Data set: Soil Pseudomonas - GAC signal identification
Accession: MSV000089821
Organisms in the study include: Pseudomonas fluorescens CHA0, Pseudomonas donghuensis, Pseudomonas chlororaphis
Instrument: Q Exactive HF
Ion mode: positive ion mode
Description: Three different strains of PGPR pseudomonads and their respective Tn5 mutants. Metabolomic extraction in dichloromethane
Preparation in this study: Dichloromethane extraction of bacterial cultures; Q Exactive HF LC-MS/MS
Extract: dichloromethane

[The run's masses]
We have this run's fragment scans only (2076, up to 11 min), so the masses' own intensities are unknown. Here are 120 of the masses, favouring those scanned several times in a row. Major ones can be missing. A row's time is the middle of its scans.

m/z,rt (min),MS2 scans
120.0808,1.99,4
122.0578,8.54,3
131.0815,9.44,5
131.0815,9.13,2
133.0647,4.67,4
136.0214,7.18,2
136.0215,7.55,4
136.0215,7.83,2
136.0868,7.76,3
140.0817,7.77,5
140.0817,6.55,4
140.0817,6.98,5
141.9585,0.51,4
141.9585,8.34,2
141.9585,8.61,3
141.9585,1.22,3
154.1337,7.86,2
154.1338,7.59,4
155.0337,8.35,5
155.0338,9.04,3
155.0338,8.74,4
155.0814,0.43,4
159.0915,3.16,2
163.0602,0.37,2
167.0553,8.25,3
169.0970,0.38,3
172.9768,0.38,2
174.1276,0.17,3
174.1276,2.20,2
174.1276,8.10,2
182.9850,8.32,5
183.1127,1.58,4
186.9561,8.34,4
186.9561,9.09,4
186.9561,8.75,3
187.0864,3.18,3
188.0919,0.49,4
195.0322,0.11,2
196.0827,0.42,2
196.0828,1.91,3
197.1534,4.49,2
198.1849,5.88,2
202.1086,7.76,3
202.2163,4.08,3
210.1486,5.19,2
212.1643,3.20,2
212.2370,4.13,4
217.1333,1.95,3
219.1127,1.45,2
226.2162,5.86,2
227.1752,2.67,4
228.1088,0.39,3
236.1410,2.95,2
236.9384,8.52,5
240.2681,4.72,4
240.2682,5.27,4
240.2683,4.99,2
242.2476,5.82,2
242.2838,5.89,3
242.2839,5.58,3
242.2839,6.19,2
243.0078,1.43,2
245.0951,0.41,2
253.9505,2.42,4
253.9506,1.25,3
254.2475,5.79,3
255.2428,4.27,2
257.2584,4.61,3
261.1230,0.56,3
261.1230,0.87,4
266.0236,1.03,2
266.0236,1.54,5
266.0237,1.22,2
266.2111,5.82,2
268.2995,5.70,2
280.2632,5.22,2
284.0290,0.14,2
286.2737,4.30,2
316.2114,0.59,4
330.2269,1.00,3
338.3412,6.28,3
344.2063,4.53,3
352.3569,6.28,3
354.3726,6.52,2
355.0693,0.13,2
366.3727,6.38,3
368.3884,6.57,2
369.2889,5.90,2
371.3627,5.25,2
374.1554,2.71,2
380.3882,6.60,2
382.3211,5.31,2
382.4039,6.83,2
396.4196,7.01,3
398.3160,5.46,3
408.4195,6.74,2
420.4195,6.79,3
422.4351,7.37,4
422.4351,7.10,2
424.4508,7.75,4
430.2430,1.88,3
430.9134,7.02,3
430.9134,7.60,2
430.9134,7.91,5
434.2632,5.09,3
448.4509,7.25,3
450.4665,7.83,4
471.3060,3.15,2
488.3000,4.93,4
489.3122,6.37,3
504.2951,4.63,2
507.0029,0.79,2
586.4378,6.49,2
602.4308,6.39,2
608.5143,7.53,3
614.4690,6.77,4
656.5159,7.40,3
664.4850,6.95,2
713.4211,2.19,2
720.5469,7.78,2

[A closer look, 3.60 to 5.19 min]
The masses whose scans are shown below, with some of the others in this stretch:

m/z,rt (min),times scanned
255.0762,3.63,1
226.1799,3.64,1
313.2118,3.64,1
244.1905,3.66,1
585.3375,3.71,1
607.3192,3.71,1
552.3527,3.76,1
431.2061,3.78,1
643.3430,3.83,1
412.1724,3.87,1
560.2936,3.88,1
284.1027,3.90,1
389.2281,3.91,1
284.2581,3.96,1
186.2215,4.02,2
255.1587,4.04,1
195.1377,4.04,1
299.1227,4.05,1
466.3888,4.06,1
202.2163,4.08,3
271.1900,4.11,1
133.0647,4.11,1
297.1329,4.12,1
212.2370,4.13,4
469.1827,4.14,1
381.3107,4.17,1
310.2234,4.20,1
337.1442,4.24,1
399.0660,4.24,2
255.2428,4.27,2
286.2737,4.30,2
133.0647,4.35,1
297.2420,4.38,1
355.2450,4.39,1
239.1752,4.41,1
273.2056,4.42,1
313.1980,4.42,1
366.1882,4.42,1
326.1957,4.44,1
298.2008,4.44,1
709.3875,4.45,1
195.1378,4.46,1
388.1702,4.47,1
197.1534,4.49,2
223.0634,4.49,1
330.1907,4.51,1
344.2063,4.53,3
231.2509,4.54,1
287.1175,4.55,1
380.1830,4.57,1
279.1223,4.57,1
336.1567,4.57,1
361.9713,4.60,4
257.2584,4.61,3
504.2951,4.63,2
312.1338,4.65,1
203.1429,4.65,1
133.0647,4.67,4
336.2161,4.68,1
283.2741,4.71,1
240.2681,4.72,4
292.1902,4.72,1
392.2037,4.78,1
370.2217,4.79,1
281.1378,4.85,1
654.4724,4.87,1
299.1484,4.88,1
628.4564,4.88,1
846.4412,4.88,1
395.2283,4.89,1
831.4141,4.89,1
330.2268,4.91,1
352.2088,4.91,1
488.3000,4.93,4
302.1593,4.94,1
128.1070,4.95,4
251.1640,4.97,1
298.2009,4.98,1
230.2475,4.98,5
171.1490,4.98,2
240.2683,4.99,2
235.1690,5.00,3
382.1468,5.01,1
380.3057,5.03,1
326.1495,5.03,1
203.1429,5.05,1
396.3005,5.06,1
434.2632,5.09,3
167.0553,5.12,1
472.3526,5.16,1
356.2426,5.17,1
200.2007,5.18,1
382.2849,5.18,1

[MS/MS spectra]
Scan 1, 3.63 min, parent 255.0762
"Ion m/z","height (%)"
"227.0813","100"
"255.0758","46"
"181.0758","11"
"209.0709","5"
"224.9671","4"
C14H11N2O3+; most likely C14H10N2O3 as [M+H]+. No structure assigned. (p = 1.00).
Candidates for C14H10N2O3 [M+H]+, with the chance of each:
- 9H-Pyrido(3,4-b)indole-3-carboxylic acid, 1-acetyl-, CC(=O)c1nc(C(=O)O)cc2c1[nH]c1ccccc12 (0.15)
- O=C(O)c1cc2c([nH]c3ccccc32)c(C=CO)n1 (in silico) (0.05)
- 5-methyl-4-oxo-1H-1,10-phenanthroline-2-carboxylic acid, Cc1cc2cccnc2c2[nH]c(C(=O)O)cc(=O)c12 (0.03)
- none of these (0.77)
Annotated peaks:
- m/z 255.0758 C14H11N2O3+ precursor
- m/z 227.0813 C13H11N2O2+ loss of CO
- m/z 209.0709 C13H9N2O+ loss of CH2O2
- m/z 181.0758 C12H9N2+ loss of C2H2O3

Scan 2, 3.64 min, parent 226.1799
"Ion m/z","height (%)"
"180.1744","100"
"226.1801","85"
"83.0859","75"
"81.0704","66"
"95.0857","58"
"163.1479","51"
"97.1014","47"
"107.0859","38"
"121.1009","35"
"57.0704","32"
Composition C13H24NO2+; not identified further. (p = 1.00).
Annotated peaks:
- m/z 226.1801 C13H24NO2+ precursor
- m/z 180.1744 C12H22N+ loss of CH2O2
- m/z 163.1479 C12H19+ loss of CH5NO2
- m/z 121.1009 C9H13+
- m/z 107.0859 C8H11+
- m/z 97.1014 C7H13+
- m/z 95.0857 C7H11+
- m/z 83.0859 C6H11+
- m/z 81.0704 C6H9+
- m/z 57.0704 C4H9+

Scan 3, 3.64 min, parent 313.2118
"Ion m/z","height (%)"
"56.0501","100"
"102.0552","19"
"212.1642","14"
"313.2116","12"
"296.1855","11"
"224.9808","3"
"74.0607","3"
Composition C16H29N2O4+; not identified further. (p = 0.99).
Annotated peaks:
- m/z 313.2116 C16H29N2O4+ precursor
- m/z 296.1855 C16H26NO4+ loss of NH3
- m/z 212.1642 C12H22NO2+
- m/z 102.0552 C4H8NO2+
- m/z 56.0501 C3H6N+

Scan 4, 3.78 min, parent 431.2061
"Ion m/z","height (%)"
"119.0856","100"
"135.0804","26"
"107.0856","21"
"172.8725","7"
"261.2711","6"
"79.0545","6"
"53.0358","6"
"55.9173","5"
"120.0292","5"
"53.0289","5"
Composition C24H31O7+; not identified further. (p = 0.98).
Annotated peaks:
- m/z 135.0804 C9H11O+
- m/z 119.0856 C9H11+
- m/z 107.0856 C8H11+
- m/z 79.0545 C6H7+

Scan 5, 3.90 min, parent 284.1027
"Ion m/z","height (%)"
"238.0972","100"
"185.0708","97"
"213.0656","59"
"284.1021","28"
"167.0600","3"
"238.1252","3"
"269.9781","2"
C15H14N3O3+; most likely C15H13N3O3 as [M+H]+. No structure assigned. (p = 1.00).
Candidates for C15H13N3O3 [M+H]+, with the chance of each:
- 2-(9H-pyrido[3,4-b]indole-3-carbonylamino)propanoic acid, CC(NC(=O)c1cc2c(cn1)[nH]c1ccccc12)C(=O)O (0.29)
- CC(NC(=O)c1nccc2c1[nH]c1ccccc12)C(=O)O (in silico) (0.15)
- none of these (0.56)
Annotated peaks:
- m/z 284.1021 C15H14N3O3+ precursor
- m/z 238.0972 C14H12N3O+ loss of CH2O2
- m/z 213.0656 C12H9N2O2+ loss of C3H5NO
- m/z 185.0708 C11H9N2O+ loss of C4H5NO2

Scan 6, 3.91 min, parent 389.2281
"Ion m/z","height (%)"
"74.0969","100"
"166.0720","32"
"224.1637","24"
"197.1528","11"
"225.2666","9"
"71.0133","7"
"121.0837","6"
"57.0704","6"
Low-mass fragments fit 166.0720 C6H8N5O+, 74.0969 C4H12N+, 71.0133 C3H3O2+, 57.0704 C4H9+. No formula scored well. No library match.

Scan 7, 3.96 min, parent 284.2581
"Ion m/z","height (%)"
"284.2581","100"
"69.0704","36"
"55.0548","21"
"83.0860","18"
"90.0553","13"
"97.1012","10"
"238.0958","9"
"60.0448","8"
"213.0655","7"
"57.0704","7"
Composition C17H34NO2+; not identified further. (p = 1.00).
Annotated peaks:
- m/z 284.2581 C17H34NO2+ precursor
- m/z 97.1012 C7H13+
- m/z 90.0553 C3H8NO2+
- m/z 83.0860 C6H11+
- m/z 69.0704 C5H9+
- m/z 60.0448 C2H6NO+
- m/z 57.0704 C4H9+
- m/z 55.0548 C4H7+

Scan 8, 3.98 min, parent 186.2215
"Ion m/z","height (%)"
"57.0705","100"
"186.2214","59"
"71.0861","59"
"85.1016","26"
Composition C12H28N+; not identified further. (p = 1.00).
Annotated peaks:
- m/z 186.2214 C12H28N+ precursor
- m/z 85.1016 C6H13+
- m/z 71.0861 C5H11+
- m/z 57.0705 C4H9+

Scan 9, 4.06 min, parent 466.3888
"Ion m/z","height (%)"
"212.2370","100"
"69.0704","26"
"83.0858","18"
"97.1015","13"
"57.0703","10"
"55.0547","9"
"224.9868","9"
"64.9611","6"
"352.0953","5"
Tentative composition C28H52NO4+. (p = 0.58).
Annotated peaks:
- m/z 212.2370 C14H30N+
- m/z 97.1015 C7H13+
- m/z 83.0858 C6H11+
- m/z 69.0704 C5H9+
- m/z 57.0703 C4H9+
- m/z 55.0547 C4H7+

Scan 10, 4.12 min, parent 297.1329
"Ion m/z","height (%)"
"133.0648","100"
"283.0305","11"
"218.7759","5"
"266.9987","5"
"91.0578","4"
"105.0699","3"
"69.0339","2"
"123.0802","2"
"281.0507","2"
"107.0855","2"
C15H21O6+; most likely C15H20O6 as [M+H]+. No structure assigned. (p = 0.94). Class: Benzene and substituted derivatives.
Annotated peaks:
- m/z 133.0648 C9H9O+

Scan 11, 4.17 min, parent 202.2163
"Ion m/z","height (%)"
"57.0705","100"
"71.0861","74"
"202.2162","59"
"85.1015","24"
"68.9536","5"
Composition C12H28NO+; not identified further. (p = 1.00).
Annotated peaks:
- m/z 202.2162 C12H28NO+ precursor
- m/z 85.1015 C6H13+
- m/z 71.0861 C5H11+
- m/z 57.0705 C4H9+

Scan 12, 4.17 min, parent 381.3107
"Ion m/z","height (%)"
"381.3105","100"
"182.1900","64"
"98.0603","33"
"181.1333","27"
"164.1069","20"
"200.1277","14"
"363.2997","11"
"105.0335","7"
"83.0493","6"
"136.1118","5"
C22H41N2O3+; most likely C22H40N2O3 as [M+H]+. No structure assigned. (p = 0.87).
Candidates for C22H40N2O3 [M+H]+, with the chance of each:
- CC1(C)CC2(CC(C)(C)N1O)OC1(CCCCCCCCCCC1)NC2=O (0.29)
- CC1(C)CC2(CC(C)(CO)N1)OC1(CCCCCCCCCCC1)NC2=O (in silico) (0.04)
- none of these (0.67)
Annotated peaks:
- m/z 381.3105 C22H41N2O3+ precursor
- m/z 363.2997 C22H39N2O2+ loss of H2O
- m/z 200.1277 C10H18NO3+
- m/z 182.1900 C12H24N+
- m/z 181.1333 C10H17N2O+
- m/z 164.1069 C10H14NO+
- m/z 136.1118 C9H14N+
- m/z 105.0335 C7H5O+
- m/z 98.0603 C5H8NO+
- m/z 83.0493 C5H7O+

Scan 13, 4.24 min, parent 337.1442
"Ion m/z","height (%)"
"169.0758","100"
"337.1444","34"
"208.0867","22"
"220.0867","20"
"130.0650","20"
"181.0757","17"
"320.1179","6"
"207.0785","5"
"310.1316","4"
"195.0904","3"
Composition C22H17N4+; not identified further. (p = 1.00). Class: Harmala alkaloids.
Annotated peaks:
- m/z 337.1444 C22H17N4+ precursor
- m/z 320.1179 C22H14N3+ loss of NH3
- m/z 220.0867 C14H10N3+
- m/z 208.0867 C13H10N3+
- m/z 181.0757 C12H9N2+
- m/z 169.0758 C11H9N2+
- m/z 130.0650 C9H8N+

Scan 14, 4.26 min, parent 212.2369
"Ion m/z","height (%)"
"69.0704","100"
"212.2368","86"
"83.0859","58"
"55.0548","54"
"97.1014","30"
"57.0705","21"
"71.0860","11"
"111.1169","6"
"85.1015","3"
Composition C14H30N+; not identified further. (p = 1.00).
Annotated peaks:
- m/z 212.2368 C14H30N+ precursor
- m/z 111.1169 C8H15+
- m/z 97.1014 C7H13+
- m/z 83.0859 C6H11+
- m/z 71.0860 C5H11+
- m/z 69.0704 C5H9+
- m/z 57.0705 C4H9+
- m/z 55.0548 C4H7+

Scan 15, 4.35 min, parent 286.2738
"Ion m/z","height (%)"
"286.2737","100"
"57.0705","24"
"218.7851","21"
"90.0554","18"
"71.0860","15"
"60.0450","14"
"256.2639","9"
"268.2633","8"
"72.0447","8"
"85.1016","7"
Composition C17H36NO2+; not identified further. (p = 1.00).
Annotated peaks:
- m/z 286.2737 C17H36NO2+ precursor
- m/z 268.2633 C17H34NO+ loss of H2O
- m/z 256.2639 C16H34NO+ loss of CH2O
- m/z 90.0554 C3H8NO2+
- m/z 85.1016 C6H13+
- m/z 72.0447 C3H6NO+
- m/z 71.0860 C5H11+
- m/z 60.0450 C2H6NO+
- m/z 57.0705 C4H9+

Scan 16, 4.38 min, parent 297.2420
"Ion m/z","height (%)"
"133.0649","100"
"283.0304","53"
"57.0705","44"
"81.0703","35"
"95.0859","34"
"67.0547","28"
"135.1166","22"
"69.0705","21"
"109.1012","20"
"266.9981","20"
Composition C18H33O3+; not identified further. (p = 1.00).
Annotated peaks:
- m/z 135.1166 C10H15+
- m/z 133.0649 C9H9O+
- m/z 109.1012 C8H13+
- m/z 95.0859 C7H11+
- m/z 81.0703 C6H9+
- m/z 69.0705 C5H9+
- m/z 67.0547 C5H7+
- m/z 57.0705 C4H9+

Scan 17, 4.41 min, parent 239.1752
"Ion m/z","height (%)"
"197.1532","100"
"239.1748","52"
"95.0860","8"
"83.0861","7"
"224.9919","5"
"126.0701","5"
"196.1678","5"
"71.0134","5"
Tentative composition C13H23N2O2+. (p = 0.65).
Annotated peaks:
- m/z 239.1748 C13H23N2O2+ precursor
- m/z 197.1532 C12H21O2+ loss of CH2N2
- m/z 95.0860 C7H11+
- m/z 83.0861 C6H11+
- m/z 71.0134 C3H3O2+

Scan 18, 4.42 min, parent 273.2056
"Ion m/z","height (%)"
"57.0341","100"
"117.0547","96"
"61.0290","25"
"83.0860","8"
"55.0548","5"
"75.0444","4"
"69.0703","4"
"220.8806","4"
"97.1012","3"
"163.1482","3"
C15H29O4+; most likely C15H28O4 as [M+H]+. No structure assigned. (p = 0.94).
Candidates for C15H28O4 [M+H]+, with the chance of each:
- (2-nonyl-1,3-dioxolan-4-yl)methyl acetate, CCCCCCCCCC1OCC(COC(C)=O)O1 (0.43)
- none of these (0.57)
Annotated peaks:
- m/z 117.0547 C5H9O3+
- m/z 83.0860 C6H11+
- m/z 75.0444 C3H7O2+
- m/z 61.0290 C2H5O2+
- m/z 57.0341 C3H5O+
- m/z 55.0548 C4H7+

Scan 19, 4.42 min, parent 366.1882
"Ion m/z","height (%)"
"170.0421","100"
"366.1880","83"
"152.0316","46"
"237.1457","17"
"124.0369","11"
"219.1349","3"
C17H29NNaO6+; most likely C17H29NO6 as [M+Na]+. No structure assigned. (p = 1.00). Class: Carboxylic acids and derivatives.
Candidates for C17H29NO6 [M+Na]+, with the chance of each:
- CC(=O)CCCCCCCCCC(=O)NC(CCC(=O)O)C(=O)O (in silico) (0.09)
- CCCCCCCCCC(=O)CC(=O)NC(CCC(=O)O)C(=O)O (in silico) (0.06)
- none of these (0.85)
Annotated peaks:
- m/z 366.1880 C17H29NNaO6+ precursor
- m/z 237.1457 C12H22NaO3+
- m/z 170.0421 C5H9NNaO4+
- m/z 152.0316 C5H7NNaO3+
- m/z 124.0369 C4H7NNaO2+

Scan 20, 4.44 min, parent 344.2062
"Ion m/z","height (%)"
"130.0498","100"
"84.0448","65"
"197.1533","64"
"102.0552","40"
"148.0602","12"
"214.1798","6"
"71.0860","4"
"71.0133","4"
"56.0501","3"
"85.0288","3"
C17H30NO6+; most likely C17H29NO6 as [M+H]+. No structure assigned. (p = 0.99). Class: Carboxylic acids and derivatives.
Candidates for C17H29NO6 [M+H]+, with the chance of each:
- CCCCCCCCCC(=O)CC(=O)NC(CCC(=O)O)C(=O)O (in silico) (0.19)
- 2-(2-oxododecanoylamino)pentanedioic acid, CCCCCCCCCCC(=O)C(=O)NC(CCC(=O)O)C(=O)O (0.05)
- none of these (0.76)
Annotated peaks:
- m/z 214.1798 C12H24NO2+
- m/z 197.1533 C12H21O2+
- m/z 148.0602 C5H10NO4+
- m/z 130.0498 C5H8NO3+
- m/z 102.0552 C4H8NO2+
- m/z 84.0448 C4H6NO+
- m/z 71.0860 C5H11+

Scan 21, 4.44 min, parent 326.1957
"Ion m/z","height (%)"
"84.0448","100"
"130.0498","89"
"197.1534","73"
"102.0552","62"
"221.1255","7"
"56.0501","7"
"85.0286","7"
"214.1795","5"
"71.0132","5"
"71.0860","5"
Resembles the [M+H]+ spectrum of 3-oxo-C12 homoserine lactone (CCCCCCCCCC(=O)CC(=O)NC1CCOC1=O, m/z 298.2013); the precursor differs by +CO. Likely C17H27NO5, observed as [M+H]+. Treat the relationship as a lead only.
Annotated peaks:
- m/z 197.1534 C12H21O2+
- m/z 130.0498 C5H8NO3+
- m/z 102.0552 C4H8NO2+
- m/z 85.0286 C4H5O2+
- m/z 84.0448 C4H6NO+
- m/z 71.0860 C5H11+
- m/z 71.0132 C3H3O2+
- m/z 56.0501 C3H6N+

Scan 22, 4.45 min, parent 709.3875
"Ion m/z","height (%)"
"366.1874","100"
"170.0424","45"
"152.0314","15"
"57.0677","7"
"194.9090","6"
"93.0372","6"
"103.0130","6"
Appears at about the same time as scan 19, and the two masses fit one molecule, C17H29NO6, as [M+Na]+ there and [2M+Na]+ here. So this ion is probably C34H58N2NaO12+.

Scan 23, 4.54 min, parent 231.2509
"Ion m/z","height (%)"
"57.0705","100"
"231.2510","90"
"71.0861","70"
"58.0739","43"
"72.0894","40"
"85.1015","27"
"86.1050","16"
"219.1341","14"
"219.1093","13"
Composition C14H32NO+; not identified further. What was isolated is the M+1 isotope of that ion. (p = 0.98)

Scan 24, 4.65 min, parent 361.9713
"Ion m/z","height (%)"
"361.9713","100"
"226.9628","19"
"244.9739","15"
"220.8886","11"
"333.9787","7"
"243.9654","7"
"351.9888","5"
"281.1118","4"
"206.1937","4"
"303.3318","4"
Likely inorganic or metal-containing ion. (p = 0.80)

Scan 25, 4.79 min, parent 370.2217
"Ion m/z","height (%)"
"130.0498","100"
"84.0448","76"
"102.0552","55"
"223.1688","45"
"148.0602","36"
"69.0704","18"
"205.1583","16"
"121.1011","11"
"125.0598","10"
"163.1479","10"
Level 3: related to FA 14:2;O amide of homoserine, with +CO (+27.9949 Da). So [M+H]+ of C19H31NO6. Treat the relationship as a lead only.
Annotated peaks:
- m/z 223.1688 C14H23O2+
- m/z 205.1583 C14H21O+
- m/z 163.1479 C12H19+
- m/z 148.0602 C5H10NO4+
- m/z 130.0498 C5H8NO3+
- m/z 125.0598 C7H9O2+
- m/z 121.1011 C9H13+
- m/z 102.0552 C4H8NO2+
- m/z 84.0448 C4H6NO+
- m/z 69.0704 C5H9+

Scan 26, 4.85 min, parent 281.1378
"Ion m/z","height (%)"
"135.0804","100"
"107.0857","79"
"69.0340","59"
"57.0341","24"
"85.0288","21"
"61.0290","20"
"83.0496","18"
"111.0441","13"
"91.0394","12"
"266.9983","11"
Composition C15H21O5+; not identified further. (p = 1.00).
Candidates for C15H22O6 [M+H-H2O]+, with the chance of each:
- Cc1ccc(C2OC(CO)C(O)C(C(O)CO)O2)cc1C (0.27)
- Cc1ccc(C2OCC(O)C(C(O)C(O)CO)O2)cc1C (0.09)
- Cc1ccc(C2OCC(O)C(C(O)C(O)CO)O2)c(C)c1 (0.07)
- none of these (0.57)
Annotated peaks:
- m/z 135.0804 C9H11O+
- m/z 111.0441 C6H7O2+
- m/z 107.0857 C8H11+
- m/z 91.0394 C3H7O3+
- m/z 85.0288 C4H5O2+
- m/z 83.0496 C5H7O+
- m/z 69.0340 C4H5O+
- m/z 61.0290 C2H5O2+
- m/z 57.0341 C3H5O+

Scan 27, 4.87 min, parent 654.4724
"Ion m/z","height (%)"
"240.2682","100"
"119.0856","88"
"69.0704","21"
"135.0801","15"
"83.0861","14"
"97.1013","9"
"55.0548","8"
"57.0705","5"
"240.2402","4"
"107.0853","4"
Ranked ion formulas (unconfirmed): C40H64NO6+ 0.82. Under C40H64NO6+: peaks explained: 240.2682 C16H34N+, 135.0801 C9H11O+, 119.0856 C9H11+, 97.1013 C7H13+, 83.0861 C6H11+, 69.0704 C5H9+, 57.0705 C4H9+, 55.0548 C4H7+. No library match.

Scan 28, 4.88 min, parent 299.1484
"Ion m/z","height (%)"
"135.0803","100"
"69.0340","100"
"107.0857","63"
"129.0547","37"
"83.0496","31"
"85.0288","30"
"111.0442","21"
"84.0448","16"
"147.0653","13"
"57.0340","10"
C15H23O6+; most likely C15H22O6 as [M+H]+. No structure assigned. (p = 0.98).
Candidates for C15H22O6 [M+H]+, with the chance of each:
- Cc1ccc(C2OCC(O)C(C(O)C(O)CO)O2)cc1C (0.14)
- Cc1ccc(C2OC(CO)C(O)C(C(O)CO)O2)cc1C (0.11)
- Cc1ccc(C2OCC(O)C(C(O)C(O)CO)O2)c(C)c1 (0.05)
- none of these (0.70)
Annotated peaks:
- m/z 147.0653 C6H11O4+
- m/z 135.0803 C9H11O+
- m/z 129.0547 C6H9O3+
- m/z 111.0442 C6H7O2+
- m/z 107.0857 C8H11+
- m/z 85.0288 C4H5O2+
- m/z 83.0496 C5H7O+
- m/z 69.0340 C4H5O+
- m/z 57.0340 C3H5O+

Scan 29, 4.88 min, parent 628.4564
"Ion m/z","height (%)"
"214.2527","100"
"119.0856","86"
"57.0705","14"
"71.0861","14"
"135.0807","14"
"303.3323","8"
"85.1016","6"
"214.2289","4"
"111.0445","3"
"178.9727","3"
Ranked ion formulas (unconfirmed): C38H62NO6+ 0.89. Under C38H62NO6+: fragments: 214.2527 C14H32N+, 135.0807 C9H11O+, 119.0856 C9H11+, 85.1016 C6H13+, 71.0861 C5H11+, 57.0705 C4H9+. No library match.

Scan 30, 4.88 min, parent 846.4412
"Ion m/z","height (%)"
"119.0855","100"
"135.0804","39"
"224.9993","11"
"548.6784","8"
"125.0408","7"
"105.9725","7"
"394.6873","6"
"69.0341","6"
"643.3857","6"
Low-mass fragments fit 135.0804 C9H11O+, 119.0855 C9H11+. No formula scored well. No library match.

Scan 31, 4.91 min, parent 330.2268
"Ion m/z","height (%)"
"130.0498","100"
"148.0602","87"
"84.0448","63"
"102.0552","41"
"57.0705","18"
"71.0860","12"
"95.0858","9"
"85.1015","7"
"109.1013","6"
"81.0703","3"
[M+H]+, C17H31NO5, CCCCCCCCCCCC(=O)NC(CCC(=O)O)C(=O)O, glutamate dodecanoic acid [level 2] Branching and double-bond position are not determined by this spectrum.
Annotated peaks:
- m/z 148.0602 C5H10NO4+
- m/z 130.0498 C5H8NO3+
- m/z 109.1013 C8H13+
- m/z 102.0552 C4H8NO2+
- m/z 95.0858 C7H11+
- m/z 85.1015 C6H13+
- m/z 84.0448 C4H6NO+
- m/z 81.0703 C6H9+
- m/z 71.0860 C5H11+
- m/z 57.0705 C4H9+

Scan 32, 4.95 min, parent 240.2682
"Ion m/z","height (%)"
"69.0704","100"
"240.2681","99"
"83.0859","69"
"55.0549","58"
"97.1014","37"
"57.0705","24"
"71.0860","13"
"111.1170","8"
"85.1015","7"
Composition C16H34N+; not identified further. (p = 1.00).
Annotated peaks:
- m/z 240.2681 C16H34N+ precursor
- m/z 111.1170 C8H15+
- m/z 97.1014 C7H13+
- m/z 85.1015 C6H13+
- m/z 83.0859 C6H11+
- m/z 71.0860 C5H11+
- m/z 69.0704 C5H9+
- m/z 57.0705 C4H9+
- m/z 55.0549 C4H7+

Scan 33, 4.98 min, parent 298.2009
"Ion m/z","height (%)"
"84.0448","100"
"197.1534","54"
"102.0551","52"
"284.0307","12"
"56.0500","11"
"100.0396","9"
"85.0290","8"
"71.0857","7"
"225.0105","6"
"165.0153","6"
Composition C16H28NO4+; not identified further. (p = 1.00).
Annotated peaks:
- m/z 197.1534 C12H21O2+
- m/z 102.0551 C4H8NO2+
- m/z 100.0396 C4H6NO2+
- m/z 85.0290 C4H5O2+
- m/z 84.0448 C4H6NO+
- m/z 71.0857 C5H11+
- m/z 56.0500 C3H6N+

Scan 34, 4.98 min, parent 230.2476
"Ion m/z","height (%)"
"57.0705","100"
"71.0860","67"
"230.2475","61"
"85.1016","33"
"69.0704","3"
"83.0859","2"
Composition C14H32NO+; not identified further. (p = 1.00).
Annotated peaks:
- m/z 230.2475 C14H32NO+ precursor
- m/z 85.1016 C6H13+
- m/z 71.0860 C5H11+
- m/z 57.0705 C4H9+

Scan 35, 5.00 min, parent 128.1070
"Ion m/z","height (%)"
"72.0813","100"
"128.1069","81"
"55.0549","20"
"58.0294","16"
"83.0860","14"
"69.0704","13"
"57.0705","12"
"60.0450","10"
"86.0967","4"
Composition C7H14NO+; not identified further. (p = 0.97).
Annotated peaks:
- m/z 128.1069 C7H14NO+ precursor
- m/z 83.0860 C6H11+ loss of CH3NO
- m/z 72.0813 C4H10N+ loss of C3H4O
- m/z 69.0704 C5H9+ loss of C2H5NO
- m/z 60.0450 C2H6NO+ loss of C5H8
- m/z 58.0294 C2H4NO+ loss of C5H10
- m/z 57.0705 C4H9+ loss of C3H5NO
- m/z 55.0549 C4H7+ loss of C3H7NO

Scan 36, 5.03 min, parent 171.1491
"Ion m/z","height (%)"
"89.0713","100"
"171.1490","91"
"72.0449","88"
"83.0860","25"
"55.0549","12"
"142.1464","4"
C9H19N2O+; most likely C9H18N2O as [M+H]+. No structure assigned. (p = 0.90).
Candidates for C9H18N2O [M+H]+, with the chance of each:
- 3-Cyclohexyl-1,1-dimethylurea, CN(C)C(=O)NC1CCCCC1 (0.28)
- none of these (0.72)
Annotated peaks:
- m/z 171.1490 C9H19N2O+ precursor
- m/z 89.0713 C3H9N2O+ loss of C6H10
- m/z 83.0860 C6H11+ loss of C3H8N2O
- m/z 72.0449 C3H6NO+ loss of C6H13N
- m/z 55.0549 C4H7+

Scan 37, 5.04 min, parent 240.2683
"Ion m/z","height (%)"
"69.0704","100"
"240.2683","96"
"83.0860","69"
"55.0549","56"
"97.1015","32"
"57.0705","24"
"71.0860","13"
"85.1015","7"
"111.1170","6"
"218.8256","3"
Composition C16H34N+; not identified further. (p = 1.00).
Annotated peaks:
- m/z 240.2683 C16H34N+ precursor
- m/z 111.1170 C8H15+
- m/z 97.1015 C7H13+
- m/z 85.1015 C6H13+
- m/z 83.0860 C6H11+
- m/z 71.0860 C5H11+
- m/z 69.0704 C5H9+
- m/z 57.0705 C4H9+
- m/z 55.0549 C4H7+

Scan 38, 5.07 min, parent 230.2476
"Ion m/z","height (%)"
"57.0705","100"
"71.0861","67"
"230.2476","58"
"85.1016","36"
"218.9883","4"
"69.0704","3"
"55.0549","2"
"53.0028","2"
Composition C14H32NO+; not identified further. (p = 1.00).
Annotated peaks:
- m/z 230.2476 C14H32NO+ precursor
- m/z 85.1016 C6H13+
- m/z 71.0861 C5H11+
- m/z 57.0705 C4H9+

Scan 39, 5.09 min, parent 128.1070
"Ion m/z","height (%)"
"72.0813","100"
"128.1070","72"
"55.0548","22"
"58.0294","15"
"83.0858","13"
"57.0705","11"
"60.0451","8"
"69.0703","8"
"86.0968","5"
Composition C7H14NO+; not identified further. (p = 0.97).
Annotated peaks:
- m/z 128.1070 C7H14NO+ precursor
- m/z 86.0968 C5H12N+ loss of C2H2O
- m/z 83.0858 C6H11+ loss of CH3NO
- m/z 72.0813 C4H10N+ loss of C3H4O
- m/z 69.0703 C5H9+ loss of C2H5NO
- m/z 60.0451 C2H6NO+ loss of C5H8
- m/z 58.0294 C2H4NO+ loss of C5H10
- m/z 57.0705 C4H9+ loss of C3H5NO
- m/z 55.0548 C4H7+ loss of C3H7NO

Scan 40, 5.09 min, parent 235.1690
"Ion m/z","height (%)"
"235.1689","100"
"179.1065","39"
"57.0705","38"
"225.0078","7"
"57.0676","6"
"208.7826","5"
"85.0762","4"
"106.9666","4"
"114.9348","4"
C15H23O2+; most likely C15H22O2 as [M+H]+. No structure assigned. (p = 0.92).
Candidates for C15H22O2 [M+H]+, with the chance of each:
- 3,5-Ditert-butyl-4-hydroxybenzaldehyde, CC(C)(C)c1cc(C=O)cc(C(C)(C)C)c1O (0.20)
- 5-butoxy-7-ethyl-3,4-dihydro-2H-chromene, CCCCOc1cc(CC)cc2c1CCCO2 (0.03)
- butyl 4-tert-butylbenzoate, CCCCOC(=O)c1ccc(C(C)(C)C)cc1 (0.03)
- none of these (0.74)
Annotated peaks:
- m/z 235.1689 C15H23O2+ precursor
- m/z 179.1065 C11H15O2+ loss of C4H8
- m/z 57.0705 C4H9+

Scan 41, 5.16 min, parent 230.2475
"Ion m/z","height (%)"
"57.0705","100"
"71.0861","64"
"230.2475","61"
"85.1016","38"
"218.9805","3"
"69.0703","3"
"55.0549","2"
Composition C14H32NO+; not identified further. (p = 1.00).
Annotated peaks:
- m/z 230.2475 C14H32NO+ precursor
- m/z 85.1016 C6H13+
- m/z 71.0861 C5H11+
- m/z 57.0705 C4H9+

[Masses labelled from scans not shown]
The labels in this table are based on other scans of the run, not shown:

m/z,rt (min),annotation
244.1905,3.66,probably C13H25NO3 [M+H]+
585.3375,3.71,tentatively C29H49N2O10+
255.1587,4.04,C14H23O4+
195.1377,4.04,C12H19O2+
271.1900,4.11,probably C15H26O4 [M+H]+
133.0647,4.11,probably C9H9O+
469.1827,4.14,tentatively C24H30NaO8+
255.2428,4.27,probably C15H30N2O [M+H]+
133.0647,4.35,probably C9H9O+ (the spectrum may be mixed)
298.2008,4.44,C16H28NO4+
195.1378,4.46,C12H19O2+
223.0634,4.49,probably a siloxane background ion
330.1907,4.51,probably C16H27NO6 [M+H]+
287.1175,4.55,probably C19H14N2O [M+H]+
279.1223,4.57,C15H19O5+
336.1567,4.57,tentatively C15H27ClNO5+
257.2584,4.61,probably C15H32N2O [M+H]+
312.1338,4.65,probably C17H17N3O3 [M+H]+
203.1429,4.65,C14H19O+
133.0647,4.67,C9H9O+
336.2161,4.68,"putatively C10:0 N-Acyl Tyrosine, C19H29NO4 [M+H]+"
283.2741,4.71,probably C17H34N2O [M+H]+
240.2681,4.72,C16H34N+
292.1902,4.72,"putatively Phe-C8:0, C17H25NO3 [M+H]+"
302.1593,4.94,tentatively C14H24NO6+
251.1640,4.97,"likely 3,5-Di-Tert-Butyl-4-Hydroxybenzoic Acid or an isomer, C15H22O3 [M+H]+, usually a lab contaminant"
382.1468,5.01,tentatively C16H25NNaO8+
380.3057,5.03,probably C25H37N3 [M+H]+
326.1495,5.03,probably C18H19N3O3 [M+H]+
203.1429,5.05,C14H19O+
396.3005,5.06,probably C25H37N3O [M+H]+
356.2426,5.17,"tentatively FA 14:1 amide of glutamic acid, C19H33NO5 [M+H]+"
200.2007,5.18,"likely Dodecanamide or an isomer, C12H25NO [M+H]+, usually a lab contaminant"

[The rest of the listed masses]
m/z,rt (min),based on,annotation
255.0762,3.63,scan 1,probably C14H10N2O3 [M+H]+
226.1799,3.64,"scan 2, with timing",probably [M+H-H2O]+ of the molecule that gives 244.1905 (C13H25NO3)
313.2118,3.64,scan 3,C16H29N2O4+
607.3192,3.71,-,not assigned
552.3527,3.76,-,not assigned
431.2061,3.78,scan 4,C24H31O7+
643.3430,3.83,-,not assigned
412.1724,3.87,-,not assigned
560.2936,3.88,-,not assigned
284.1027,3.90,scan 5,probably C15H13N3O3 [M+H]+
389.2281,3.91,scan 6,not assigned
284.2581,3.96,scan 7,C17H34NO2+
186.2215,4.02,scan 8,C12H28N+
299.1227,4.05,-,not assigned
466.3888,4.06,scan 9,tentatively C28H52NO4+
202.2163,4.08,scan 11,C12H28NO+
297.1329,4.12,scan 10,probably C15H20O6 [M+H]+
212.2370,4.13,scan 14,C14H30N+
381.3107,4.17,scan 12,probably C22H40N2O3 [M+H]+
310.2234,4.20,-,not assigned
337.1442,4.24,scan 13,C22H17N4+
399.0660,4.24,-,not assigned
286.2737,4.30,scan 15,C17H36NO2+
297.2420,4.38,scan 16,C18H33O3+
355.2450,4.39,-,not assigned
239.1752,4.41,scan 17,tentatively C13H23N2O2+
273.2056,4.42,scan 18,probably C15H28O4 [M+H]+
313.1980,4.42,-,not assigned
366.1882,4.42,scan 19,probably C17H29NO6 [M+Na]+
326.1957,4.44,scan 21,probably C17H27NO5 [M+H]+
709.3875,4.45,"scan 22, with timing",probably [2M+Na]+ of the molecule that gives 366.1882 (C17H29NO6)
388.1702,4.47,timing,probably [M+2Na-H]+ of the molecule that gives 344.2063 (C17H29NO6)
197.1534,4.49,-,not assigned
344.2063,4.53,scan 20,probably C17H29NO6 [M+H]+
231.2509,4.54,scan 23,perhaps an isotope peak of C14H32NO+
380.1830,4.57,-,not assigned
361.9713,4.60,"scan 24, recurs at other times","probably an inorganic or metal-containing ion (perhaps background, or a peak's tail)"
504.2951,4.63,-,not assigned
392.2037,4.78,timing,probably [M+Na]+ of the molecule that gives 370.2217 (C19H31NO6)
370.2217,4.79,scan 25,probably C19H31NO6 [M+H]+
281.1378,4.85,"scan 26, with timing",probably [M+H-H2O]+ of the molecule that gives 299.1484 (C15H22O6)
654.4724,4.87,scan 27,not assigned
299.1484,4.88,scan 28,probably C15H22O6 [M+H]+
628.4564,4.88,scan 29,not assigned
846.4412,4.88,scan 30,not assigned
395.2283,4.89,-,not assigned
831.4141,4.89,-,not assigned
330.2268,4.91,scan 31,"putatively glutamate dodecanoic acid or an isomer, C17H31NO5 [M+H]+"
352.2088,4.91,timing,probably [M+Na]+ of the molecule that gives 330.2268 (putatively glutamate dodecanoic acid or an isomer)
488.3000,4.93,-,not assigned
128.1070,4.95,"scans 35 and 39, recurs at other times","C7H14NO+ (perhaps background, or a peak's tail)"
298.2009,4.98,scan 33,C16H28NO4+
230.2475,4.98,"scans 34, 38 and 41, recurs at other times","C14H32NO+ (perhaps background, or a peak's tail)"
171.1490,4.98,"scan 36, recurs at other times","probably C9H18N2O [M+H]+ (perhaps background, or a peak's tail)"
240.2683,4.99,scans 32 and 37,C16H34N+
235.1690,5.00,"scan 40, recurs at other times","probably C15H22O2 [M+H]+ (perhaps background, or a peak's tail)"
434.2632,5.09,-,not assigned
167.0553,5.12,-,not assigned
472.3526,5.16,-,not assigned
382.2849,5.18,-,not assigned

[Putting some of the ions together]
- At 3.66 min, 2 masses probably come from one molecule, C13H25NO3: 244.1905 [M+H]+ and 226.1799 [M+H-H2O]+.
- At 4.42 min, 2 masses probably come from one molecule, C17H29NO6: 366.1882 [M+Na]+ and 709.3875 [2M+Na]+.
- At 4.53 min, 2 masses probably come from one molecule, C17H29NO6: 344.2063 [M+H]+ and 388.1702 [M+2Na-H]+.
- At 4.79 min, 2 masses probably come from one molecule, C19H31NO6: 370.2217 [M+H]+ and 392.2037 [M+Na]+.
- At 4.88 min, 2 masses probably come from one molecule, C15H22O6: 299.1484 [M+H]+ and 281.1378 [M+H-H2O]+.
- At 4.91 min, 2 masses probably come from one molecule, putatively glutamate dodecanoic acid or an isomer (C17H31NO5): 330.2268 [M+H]+ and 352.2088 [M+Na]+.